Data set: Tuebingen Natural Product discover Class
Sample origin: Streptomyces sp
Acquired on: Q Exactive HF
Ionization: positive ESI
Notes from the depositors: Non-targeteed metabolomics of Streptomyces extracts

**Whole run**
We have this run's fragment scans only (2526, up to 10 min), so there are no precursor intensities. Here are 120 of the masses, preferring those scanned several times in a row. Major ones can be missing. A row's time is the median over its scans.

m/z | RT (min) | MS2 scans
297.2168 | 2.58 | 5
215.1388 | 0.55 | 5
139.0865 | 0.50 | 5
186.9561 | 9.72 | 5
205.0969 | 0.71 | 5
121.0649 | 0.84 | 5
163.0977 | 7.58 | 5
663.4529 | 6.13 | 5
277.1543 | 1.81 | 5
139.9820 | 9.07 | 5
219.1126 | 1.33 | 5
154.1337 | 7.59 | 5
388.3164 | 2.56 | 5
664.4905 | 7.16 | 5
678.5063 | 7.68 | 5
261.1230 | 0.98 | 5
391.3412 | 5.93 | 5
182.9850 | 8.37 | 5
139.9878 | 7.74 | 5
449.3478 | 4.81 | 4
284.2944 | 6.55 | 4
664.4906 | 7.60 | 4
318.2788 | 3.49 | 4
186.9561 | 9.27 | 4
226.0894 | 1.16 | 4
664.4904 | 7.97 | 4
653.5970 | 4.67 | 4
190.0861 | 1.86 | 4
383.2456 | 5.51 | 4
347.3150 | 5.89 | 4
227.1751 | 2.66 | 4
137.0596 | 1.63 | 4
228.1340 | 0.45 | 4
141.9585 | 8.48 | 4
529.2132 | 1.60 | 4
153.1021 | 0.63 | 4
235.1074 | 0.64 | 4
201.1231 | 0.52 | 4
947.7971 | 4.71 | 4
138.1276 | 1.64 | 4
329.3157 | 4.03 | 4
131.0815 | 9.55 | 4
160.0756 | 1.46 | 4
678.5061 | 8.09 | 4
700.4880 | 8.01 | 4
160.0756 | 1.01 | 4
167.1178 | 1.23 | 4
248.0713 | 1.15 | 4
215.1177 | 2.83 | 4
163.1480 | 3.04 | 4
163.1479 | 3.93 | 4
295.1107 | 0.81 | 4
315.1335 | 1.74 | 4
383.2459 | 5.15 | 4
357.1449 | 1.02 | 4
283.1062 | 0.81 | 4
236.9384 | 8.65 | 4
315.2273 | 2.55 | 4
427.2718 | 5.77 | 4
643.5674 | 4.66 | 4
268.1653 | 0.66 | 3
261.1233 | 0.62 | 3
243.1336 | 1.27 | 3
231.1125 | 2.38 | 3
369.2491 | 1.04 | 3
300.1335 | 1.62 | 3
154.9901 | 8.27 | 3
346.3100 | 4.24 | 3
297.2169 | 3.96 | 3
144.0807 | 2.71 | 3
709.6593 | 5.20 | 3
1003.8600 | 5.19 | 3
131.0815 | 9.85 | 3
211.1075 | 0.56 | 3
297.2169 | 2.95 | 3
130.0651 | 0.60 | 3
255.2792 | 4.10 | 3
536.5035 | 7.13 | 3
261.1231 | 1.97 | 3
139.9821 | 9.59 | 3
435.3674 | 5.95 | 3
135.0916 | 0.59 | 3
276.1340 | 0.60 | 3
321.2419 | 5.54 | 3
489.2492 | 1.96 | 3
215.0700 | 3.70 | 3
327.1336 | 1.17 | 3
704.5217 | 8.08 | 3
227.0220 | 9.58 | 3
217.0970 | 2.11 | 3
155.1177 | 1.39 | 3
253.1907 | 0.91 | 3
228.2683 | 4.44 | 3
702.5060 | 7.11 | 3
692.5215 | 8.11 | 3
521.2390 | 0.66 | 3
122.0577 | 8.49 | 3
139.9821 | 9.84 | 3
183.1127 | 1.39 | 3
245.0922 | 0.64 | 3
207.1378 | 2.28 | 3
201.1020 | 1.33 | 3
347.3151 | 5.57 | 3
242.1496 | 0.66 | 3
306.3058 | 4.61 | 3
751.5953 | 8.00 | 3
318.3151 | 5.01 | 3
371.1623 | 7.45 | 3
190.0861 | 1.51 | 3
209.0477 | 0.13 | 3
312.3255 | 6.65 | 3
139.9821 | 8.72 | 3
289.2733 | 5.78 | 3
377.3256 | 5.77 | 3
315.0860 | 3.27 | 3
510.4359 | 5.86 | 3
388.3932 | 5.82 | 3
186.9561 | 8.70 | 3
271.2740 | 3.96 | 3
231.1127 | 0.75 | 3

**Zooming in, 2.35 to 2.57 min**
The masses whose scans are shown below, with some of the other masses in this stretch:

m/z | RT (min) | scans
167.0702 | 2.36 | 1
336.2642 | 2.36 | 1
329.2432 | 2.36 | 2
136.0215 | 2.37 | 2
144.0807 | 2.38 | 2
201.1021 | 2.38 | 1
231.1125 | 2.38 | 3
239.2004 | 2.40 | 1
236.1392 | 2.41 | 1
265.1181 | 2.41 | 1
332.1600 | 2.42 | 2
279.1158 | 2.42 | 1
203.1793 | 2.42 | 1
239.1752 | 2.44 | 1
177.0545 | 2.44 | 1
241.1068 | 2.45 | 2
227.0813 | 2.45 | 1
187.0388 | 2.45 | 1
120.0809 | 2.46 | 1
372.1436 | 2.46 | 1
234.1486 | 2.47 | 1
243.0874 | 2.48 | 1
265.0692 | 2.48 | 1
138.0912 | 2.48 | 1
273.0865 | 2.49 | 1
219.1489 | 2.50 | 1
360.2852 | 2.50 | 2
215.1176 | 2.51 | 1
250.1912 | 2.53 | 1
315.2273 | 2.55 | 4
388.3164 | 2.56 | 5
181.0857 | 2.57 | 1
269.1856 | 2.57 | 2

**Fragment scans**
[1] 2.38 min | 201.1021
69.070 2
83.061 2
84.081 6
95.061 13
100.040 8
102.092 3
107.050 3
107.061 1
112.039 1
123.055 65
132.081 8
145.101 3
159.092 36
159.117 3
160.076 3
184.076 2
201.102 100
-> Likely formula C12H12N2O ([M+H]+, ion C12H13N2O+). Estimated probability 0.88.
Peak assignments: 201.102 precursor | 160.076 C10H10NO+ (C2H3N lost) | 159.092 C10H11N2+ (C2H2O lost) | 145.101 C11H13+ (CN2O lost) | 132.081 C9H10N+ (C3H3NO lost) | 123.055 C6H7N2O+ (C6H6 lost) | 107.050 C7H7O+ (C5H6N2 lost) | 95.061 C5H7N2+

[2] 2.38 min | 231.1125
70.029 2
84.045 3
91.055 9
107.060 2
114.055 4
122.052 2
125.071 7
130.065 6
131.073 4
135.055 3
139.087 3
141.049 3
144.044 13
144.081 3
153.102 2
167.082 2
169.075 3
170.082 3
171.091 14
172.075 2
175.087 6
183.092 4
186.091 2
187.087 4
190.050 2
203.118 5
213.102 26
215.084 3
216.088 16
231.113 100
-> Likely formula C13H14N2O2 ([M+H]+, ion C13H15N2O2+). Estimated probability 0.72.
Peak assignments: 231.113 precursor | 213.102 C13H13N2O+ (H2O lost) | 203.118 C12H15N2O+ (CO lost) | 187.087 C11H11N2O+ (C2H4O lost) | 186.091 C12H12NO+ (CH3NO lost) | 183.092 C12H11N2+ (CH4O2 lost) | 175.087 C10H11N2O+ (C3H4O lost) | 172.075 C11H10NO+ (C2H5NO lost) | 171.091 C11H11N2+ (C2H4O2 lost) | 169.075 C11H9N2+ (C2H6O2 lost) | 167.082 C8H11N2O2+ (C5H4 lost) | 144.081 C10H10N+ (C3H5NO2 lost) | 144.044 C9H6NO+ (C4H9NO lost) | 139.087 C7H11N2O+ (C6H4O lost) | 135.055 C7H7N2O+ (C6H8O lost) | 131.073 C9H9N+• | 130.065 C9H8N+ | 125.071 C6H9N2O+ | 114.055 C5H8NO2+ | 107.060 C6H7N2+ | 91.055 C7H7+ | 84.045 C4H6NO+ | 70.029 C3H4NO+

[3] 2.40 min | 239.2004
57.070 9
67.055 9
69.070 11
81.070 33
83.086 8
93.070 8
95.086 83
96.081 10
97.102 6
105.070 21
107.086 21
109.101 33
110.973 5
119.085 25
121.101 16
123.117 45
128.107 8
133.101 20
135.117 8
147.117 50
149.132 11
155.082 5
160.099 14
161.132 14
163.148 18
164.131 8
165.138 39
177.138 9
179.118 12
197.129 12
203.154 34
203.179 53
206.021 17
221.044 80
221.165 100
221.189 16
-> The ion is C15H27O2+. Estimated probability 1.00.
Peak assignments: 221.189 C15H25O+ (H2O lost) | 203.179 C15H23+ (2 H2O lost) | 163.148 C12H19+ (C3H8O2 lost) | 161.132 C12H17+ | 149.132 C11H17+ (C4H10O2 lost) | 135.117 C10H15+ | 123.117 C9H15+ | 121.101 C9H13+ | 119.085 C9H11+ | 109.101 C8H13+ | 107.086 C8H11+ | 105.070 C8H9+ | 97.102 C7H13+ | 95.086 C7H11+ | 93.070 C7H9+ | 83.086 C6H11+ | 81.070 C6H9+ | 69.070 C5H9+ | 67.055 C5H7+ | 57.070 C4H9+
Candidates for C15H26O2 [M+H]+, with the chance of each: 0.07 clovanediol, CC1(C)CC(O)C23CCC(O)C(C)(CCC12)C3 | 0.04 CC1(O)CC=C2C(C)(CCC(O)C2(C)C)CC1 | 0.89 other

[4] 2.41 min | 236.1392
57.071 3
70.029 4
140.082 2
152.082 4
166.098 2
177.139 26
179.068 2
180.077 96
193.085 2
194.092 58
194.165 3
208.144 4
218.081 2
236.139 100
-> Ion formula probably C12H18N3O2+. Estimated probability 0.77.
Peak assignments: 236.139 precursor | 194.092 C9H12N3O2+ (C3H6 lost) | 180.077 C8H10N3O2+ (C4H8 lost) | 177.139 C11H17N2+ (CHNO2 lost) | 152.082 C7H10N3O+ (C5H8O lost)

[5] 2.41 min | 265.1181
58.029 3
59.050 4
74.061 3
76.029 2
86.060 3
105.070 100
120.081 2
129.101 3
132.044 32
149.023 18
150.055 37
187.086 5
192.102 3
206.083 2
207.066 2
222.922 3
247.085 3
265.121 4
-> The ion is C13H17N2O4+. Estimated probability 0.95.
Peak assignments: 265.121 precursor | 187.086 C11H11N2O+ (C2H6O3 lost) | 150.055 C8H8NO2+ | 149.023 C8H5O3+ | 132.044 C8H6NO+ | 105.070 C8H9+

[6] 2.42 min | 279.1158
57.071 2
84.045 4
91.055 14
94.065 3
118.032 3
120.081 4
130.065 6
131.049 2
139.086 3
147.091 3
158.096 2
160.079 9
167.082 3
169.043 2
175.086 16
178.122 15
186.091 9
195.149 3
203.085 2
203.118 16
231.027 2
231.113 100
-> Likely formula C14H18N2O2S ([M+H]+, ion C14H19N2O2S+). Estimated probability 0.97. Likely class: Carboxylic acids and derivatives.
Peak assignments: 231.113 C13H15N2O2+ (CH4S lost) | 203.118 C12H15N2O+ (C2H4OS lost) | 186.091 C12H12NO+ (C2H7NOS lost) | 178.122 C11H16NO+ | 175.086 C10H11N2O+ | 160.079 C7H14NOS+ | 130.065 C9H8N+ | 120.081 C8H10N+ | 91.055 C7H7+ | 84.045 C4H6NO+
Candidates for C14H18N2O2S [M+H]+, with the chance of each: 0.21 3-benzyl-6-(2-methylsulfanylethyl)piperazine-2,5-dione, CSCCC1NC(=O)C(Cc2ccccc2)NC1=O (in silico) | 0.79 other

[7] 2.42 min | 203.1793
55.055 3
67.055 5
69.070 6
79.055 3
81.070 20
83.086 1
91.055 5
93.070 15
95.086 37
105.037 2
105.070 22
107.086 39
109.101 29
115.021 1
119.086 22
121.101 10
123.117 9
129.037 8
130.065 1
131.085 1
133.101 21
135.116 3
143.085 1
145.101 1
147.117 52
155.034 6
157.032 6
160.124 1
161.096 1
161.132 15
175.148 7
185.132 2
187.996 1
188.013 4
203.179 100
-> The ion is C15H23+. Estimated probability 1.00.
Peak assignments: 203.179 precursor | 175.148 C13H19+ (C2H4 lost) | 161.132 C12H17+ (C3H6 lost) | 147.117 C11H15+ (C4H8 lost) | 135.116 C10H15+ (C5H8 lost) | 133.101 C10H13+ (C5H10 lost) | 123.117 C9H15+ (C6H8 lost) | 121.101 C9H13+ (C6H10 lost) | 119.086 C9H11+ (C6H12 lost) | 109.101 C8H13+ (C7H10 lost) | 107.086 C8H11+ (C7H12 lost) | 105.070 C8H9+ (C7H14 lost) | 95.086 C7H11+ | 93.070 C7H9+ | 91.055 C7H7+ | 81.070 C6H9+ | 79.055 C6H7+ | 69.070 C5H9+ | 67.055 C5H7+ | 55.055 C4H7+

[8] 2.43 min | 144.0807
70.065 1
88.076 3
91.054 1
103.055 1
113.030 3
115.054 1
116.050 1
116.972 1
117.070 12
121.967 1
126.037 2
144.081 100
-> The ion is C10H10N+. May be an in-source fragment. Estimated probability 0.92.
Peak assignments: 144.081 precursor | 117.070 C9H9+ (HCN lost) | 116.050 C8H6N+ (C2H4 lost) | 115.054 C9H7+ (CH3N lost) | 103.055 C8H7+ (C2H3N lost) | 91.054 C7H7+ (C3H3N lost)

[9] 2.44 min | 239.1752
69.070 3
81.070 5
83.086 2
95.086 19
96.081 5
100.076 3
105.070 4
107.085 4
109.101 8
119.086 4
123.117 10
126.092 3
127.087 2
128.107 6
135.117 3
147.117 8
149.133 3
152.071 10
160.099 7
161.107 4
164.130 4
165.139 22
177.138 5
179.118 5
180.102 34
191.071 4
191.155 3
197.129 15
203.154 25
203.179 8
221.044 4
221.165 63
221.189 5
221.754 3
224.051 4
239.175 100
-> The ion is C13H23N2O2+. Estimated probability 0.93.
Peak assignments: 239.175 precursor | 221.165 C13H21N2O+ (H2O lost) | 203.154 C13H19N2+ (2 H2O lost) | 197.129 C10H17N2O2+ (C3H6 lost) | 191.155 C12H19N2+ (CH4O2 lost) | 180.102 C10H14NO2+ (C3H9N lost) | 179.118 C10H15N2O+ (C3H8O lost) | 165.139 C10H17N2+ (C3H6O2 lost) | 161.107 C10H13N2+ | 160.099 C10H12N2+• | 152.071 C8H10NO2+ (C5H13N lost) | 149.133 C11H17+ (C2H6N2O2 lost) | 147.117 C11H15+ (C2H8N2O2 lost) | 135.117 C10H15+ | 128.107 C7H14NO+ | 126.092 C7H12NO+ | 123.117 C9H15+ | 119.086 C9H11+ | 109.101 C8H13+ | 107.085 C8H11+ | 105.070 C8H9+ | 100.076 C5H10NO+ | 96.081 C6H10N+ | 95.086 C7H11+ | 81.070 C6H9+ | 69.070 C5H9+

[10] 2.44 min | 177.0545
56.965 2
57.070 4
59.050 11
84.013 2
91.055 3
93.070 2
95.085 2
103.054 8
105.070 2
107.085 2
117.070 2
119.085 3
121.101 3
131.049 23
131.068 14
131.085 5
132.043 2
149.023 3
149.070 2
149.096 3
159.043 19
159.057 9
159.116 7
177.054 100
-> Likely formula C10H8O3 ([M+H]+, ion C10H9O3+).

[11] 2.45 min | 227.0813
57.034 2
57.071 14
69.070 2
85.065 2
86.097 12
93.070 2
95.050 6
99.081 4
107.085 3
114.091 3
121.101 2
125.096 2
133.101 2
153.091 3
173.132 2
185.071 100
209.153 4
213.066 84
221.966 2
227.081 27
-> Tentatively methyl 9H-pyrido[3,4-b]indole-3-carboxylate, COC(=O)c1cc2c(cn1)[nH]c1ccccc12 (C13H10N2O2, [M+H]+). Estimated probability 0.59.
Peak assignments: 227.081 precursor | 213.066 C12H9N2O2+ (CH2 lost) | 185.071 C11H9N2O+ (C2H2O lost) | 95.050 C6H7O+
Candidates for C13H10N2O2 [M+H]+, with the chance of each: 0.59 methyl 9H-pyrido[3,4-b]indole-3-carboxylate, COC(=O)c1cc2c(cn1)[nH]c1ccccc12 | 0.12 COC(=O)c1nccc2c1[nH]c1ccccc12 | 0.29 other

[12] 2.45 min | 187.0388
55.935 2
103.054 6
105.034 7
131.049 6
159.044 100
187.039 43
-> The ion is C11H7O3+. Estimated probability 0.98.
Peak assignments: 187.039 precursor | 159.044 C10H7O2+ (CO lost) | 131.049 C9H7O+ (C2O2 lost) | 105.034 C7H5O+ (C4H2O2 lost) | 103.054 C8H7+ (C3O3 lost)

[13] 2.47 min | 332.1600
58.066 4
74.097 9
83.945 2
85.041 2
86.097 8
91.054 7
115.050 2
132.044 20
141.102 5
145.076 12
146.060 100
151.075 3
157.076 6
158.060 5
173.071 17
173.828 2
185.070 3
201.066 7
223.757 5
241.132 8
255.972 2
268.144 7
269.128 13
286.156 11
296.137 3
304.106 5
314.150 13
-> Likely formula C17H21N3O4 ([M+H]+, ion C17H22N3O4+). Estimated probability 0.96.
Peak assignments: 314.150 C17H20N3O3+ (H2O lost) | 286.156 C16H20N3O2+ (CH2O2 lost) | 269.128 C16H17N2O2+ (CH5NO2 lost) | 268.144 C16H18N3O+ (CH2O2 + H2O lost) | 201.066 C11H9N2O2+ | 173.071 C10H9N2O+ | 158.060 C10H8NO+ | 157.076 C10H9N2+ | 146.060 C9H8NO+ | 145.076 C9H9N2+ | 141.102 C7H13N2O+ | 132.044 C8H6NO+ | 91.054 C7H7+ | 86.097 C5H12N+ | 74.097 C4H12N+ | 58.066 C3H8N+
Candidates for C17H21N3O4 [M+H]+, with the chance of each: 0.06 CC(C)CC1NC(=O)C2CC3(O)c4ccccc4NC3ON2C1=O (in silico) | 0.05 CC(C)CC1NC(=O)C2(O)CC3(O)c4ccccc4NC3N2C1=O (in silico) | 0.89 other

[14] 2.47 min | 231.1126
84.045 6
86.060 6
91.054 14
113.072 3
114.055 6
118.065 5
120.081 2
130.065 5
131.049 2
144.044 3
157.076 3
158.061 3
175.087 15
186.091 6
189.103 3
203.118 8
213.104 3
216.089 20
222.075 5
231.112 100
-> The ion is C13H15N2O2+. Estimated probability 0.99.
Peak assignments: 231.112 precursor | 216.089 C12H12N2O2+• | 203.118 C12H15N2O+ (CO lost) | 189.103 C11H13N2O+ (C2H2O lost) | 186.091 C12H12NO+ (CH3NO lost) | 175.087 C10H11N2O+ (C3H4O lost) | 158.061 C10H8NO+ (C3H7NO lost) | 157.076 C10H9N2+ (C3H6O2 lost) | 144.044 C9H6NO+ (C4H9NO lost) | 131.049 C9H7O+ | 130.065 C9H8N+ | 120.081 C8H10N+ | 118.065 C8H8N+ | 114.055 C5H8NO2+ | 113.072 C5H9N2O+ | 91.054 C7H7+ | 86.060 C4H8NO+ | 84.045 C4H6NO+

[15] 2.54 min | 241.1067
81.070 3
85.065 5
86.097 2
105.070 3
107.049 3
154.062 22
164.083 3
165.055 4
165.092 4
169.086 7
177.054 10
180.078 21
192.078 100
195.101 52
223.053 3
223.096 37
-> Likely formula C12H16O5 ([M+H]+, ion C12H17O5+). Estimated probability 0.99.
Peak assignments: 223.096 C12H15O4+ (H2O lost) | 195.101 C11H15O3+ (CH2O2 lost) | 192.078 C11H12O3+• | 180.078 C10H12O3+• | 177.054 C10H9O3+ | 169.086 C9H13O3+ (C3H4O2 lost) | 165.055 C9H9O3+ (C3H8O2 lost) | 154.062 C8H10O3+• | 85.065 C5H9O+
Candidates for C12H16O5 [M+H]+, with the chance of each: 0.19 Tatarinoid A, COc1cc(OC)c(C(=O)C(C)O)cc1OC | 0.81 other

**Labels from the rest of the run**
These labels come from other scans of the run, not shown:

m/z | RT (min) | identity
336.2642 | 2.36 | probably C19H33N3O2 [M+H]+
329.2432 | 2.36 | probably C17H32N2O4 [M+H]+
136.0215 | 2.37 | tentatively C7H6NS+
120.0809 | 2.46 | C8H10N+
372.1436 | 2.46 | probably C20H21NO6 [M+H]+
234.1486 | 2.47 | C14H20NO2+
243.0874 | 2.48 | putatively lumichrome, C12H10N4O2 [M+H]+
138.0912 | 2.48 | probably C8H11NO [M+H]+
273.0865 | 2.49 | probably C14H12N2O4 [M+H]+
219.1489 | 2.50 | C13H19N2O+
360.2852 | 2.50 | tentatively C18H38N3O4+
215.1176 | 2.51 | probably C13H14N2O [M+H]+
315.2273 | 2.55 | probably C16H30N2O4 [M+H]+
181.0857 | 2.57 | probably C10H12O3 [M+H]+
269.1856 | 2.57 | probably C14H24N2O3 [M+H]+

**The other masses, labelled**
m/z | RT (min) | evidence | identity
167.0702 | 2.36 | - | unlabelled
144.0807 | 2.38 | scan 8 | C10H10N+
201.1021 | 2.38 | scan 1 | probably C12H12N2O [M+H]+
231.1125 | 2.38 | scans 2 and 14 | probably C13H14N2O2 [M+H]+
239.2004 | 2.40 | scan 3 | C15H27O2+
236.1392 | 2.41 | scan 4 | tentatively C12H18N3O2+
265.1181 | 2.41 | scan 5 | C13H17N2O4+
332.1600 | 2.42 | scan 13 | probably C17H21N3O4 [M+H]+
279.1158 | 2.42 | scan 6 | probably C14H18N2O2S [M+H]+
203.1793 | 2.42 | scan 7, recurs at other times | C15H23+ (perhaps background, or a peak's tail)
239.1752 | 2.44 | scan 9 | C13H23N2O2+
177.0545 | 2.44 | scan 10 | probably C10H8O3 [M+H]+
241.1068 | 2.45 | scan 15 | probably C12H16O5 [M+H]+
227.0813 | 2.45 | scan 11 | tentatively methyl 9H-pyrido[3,4-b]indole-3-carboxylate, C13H10N2O2 [M+H]+
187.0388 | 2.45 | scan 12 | C11H7O3+
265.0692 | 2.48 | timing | probably [M+Na]+ of the molecule that gives 243.0874 (putatively lumichrome)
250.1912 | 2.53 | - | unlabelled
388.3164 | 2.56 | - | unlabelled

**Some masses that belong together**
- At 2.48 min, 2 masses probably come from one molecule, putatively lumichrome (C12H10N4O2): 243.0874 [M+H]+ and 265.0692 [M+Na]+.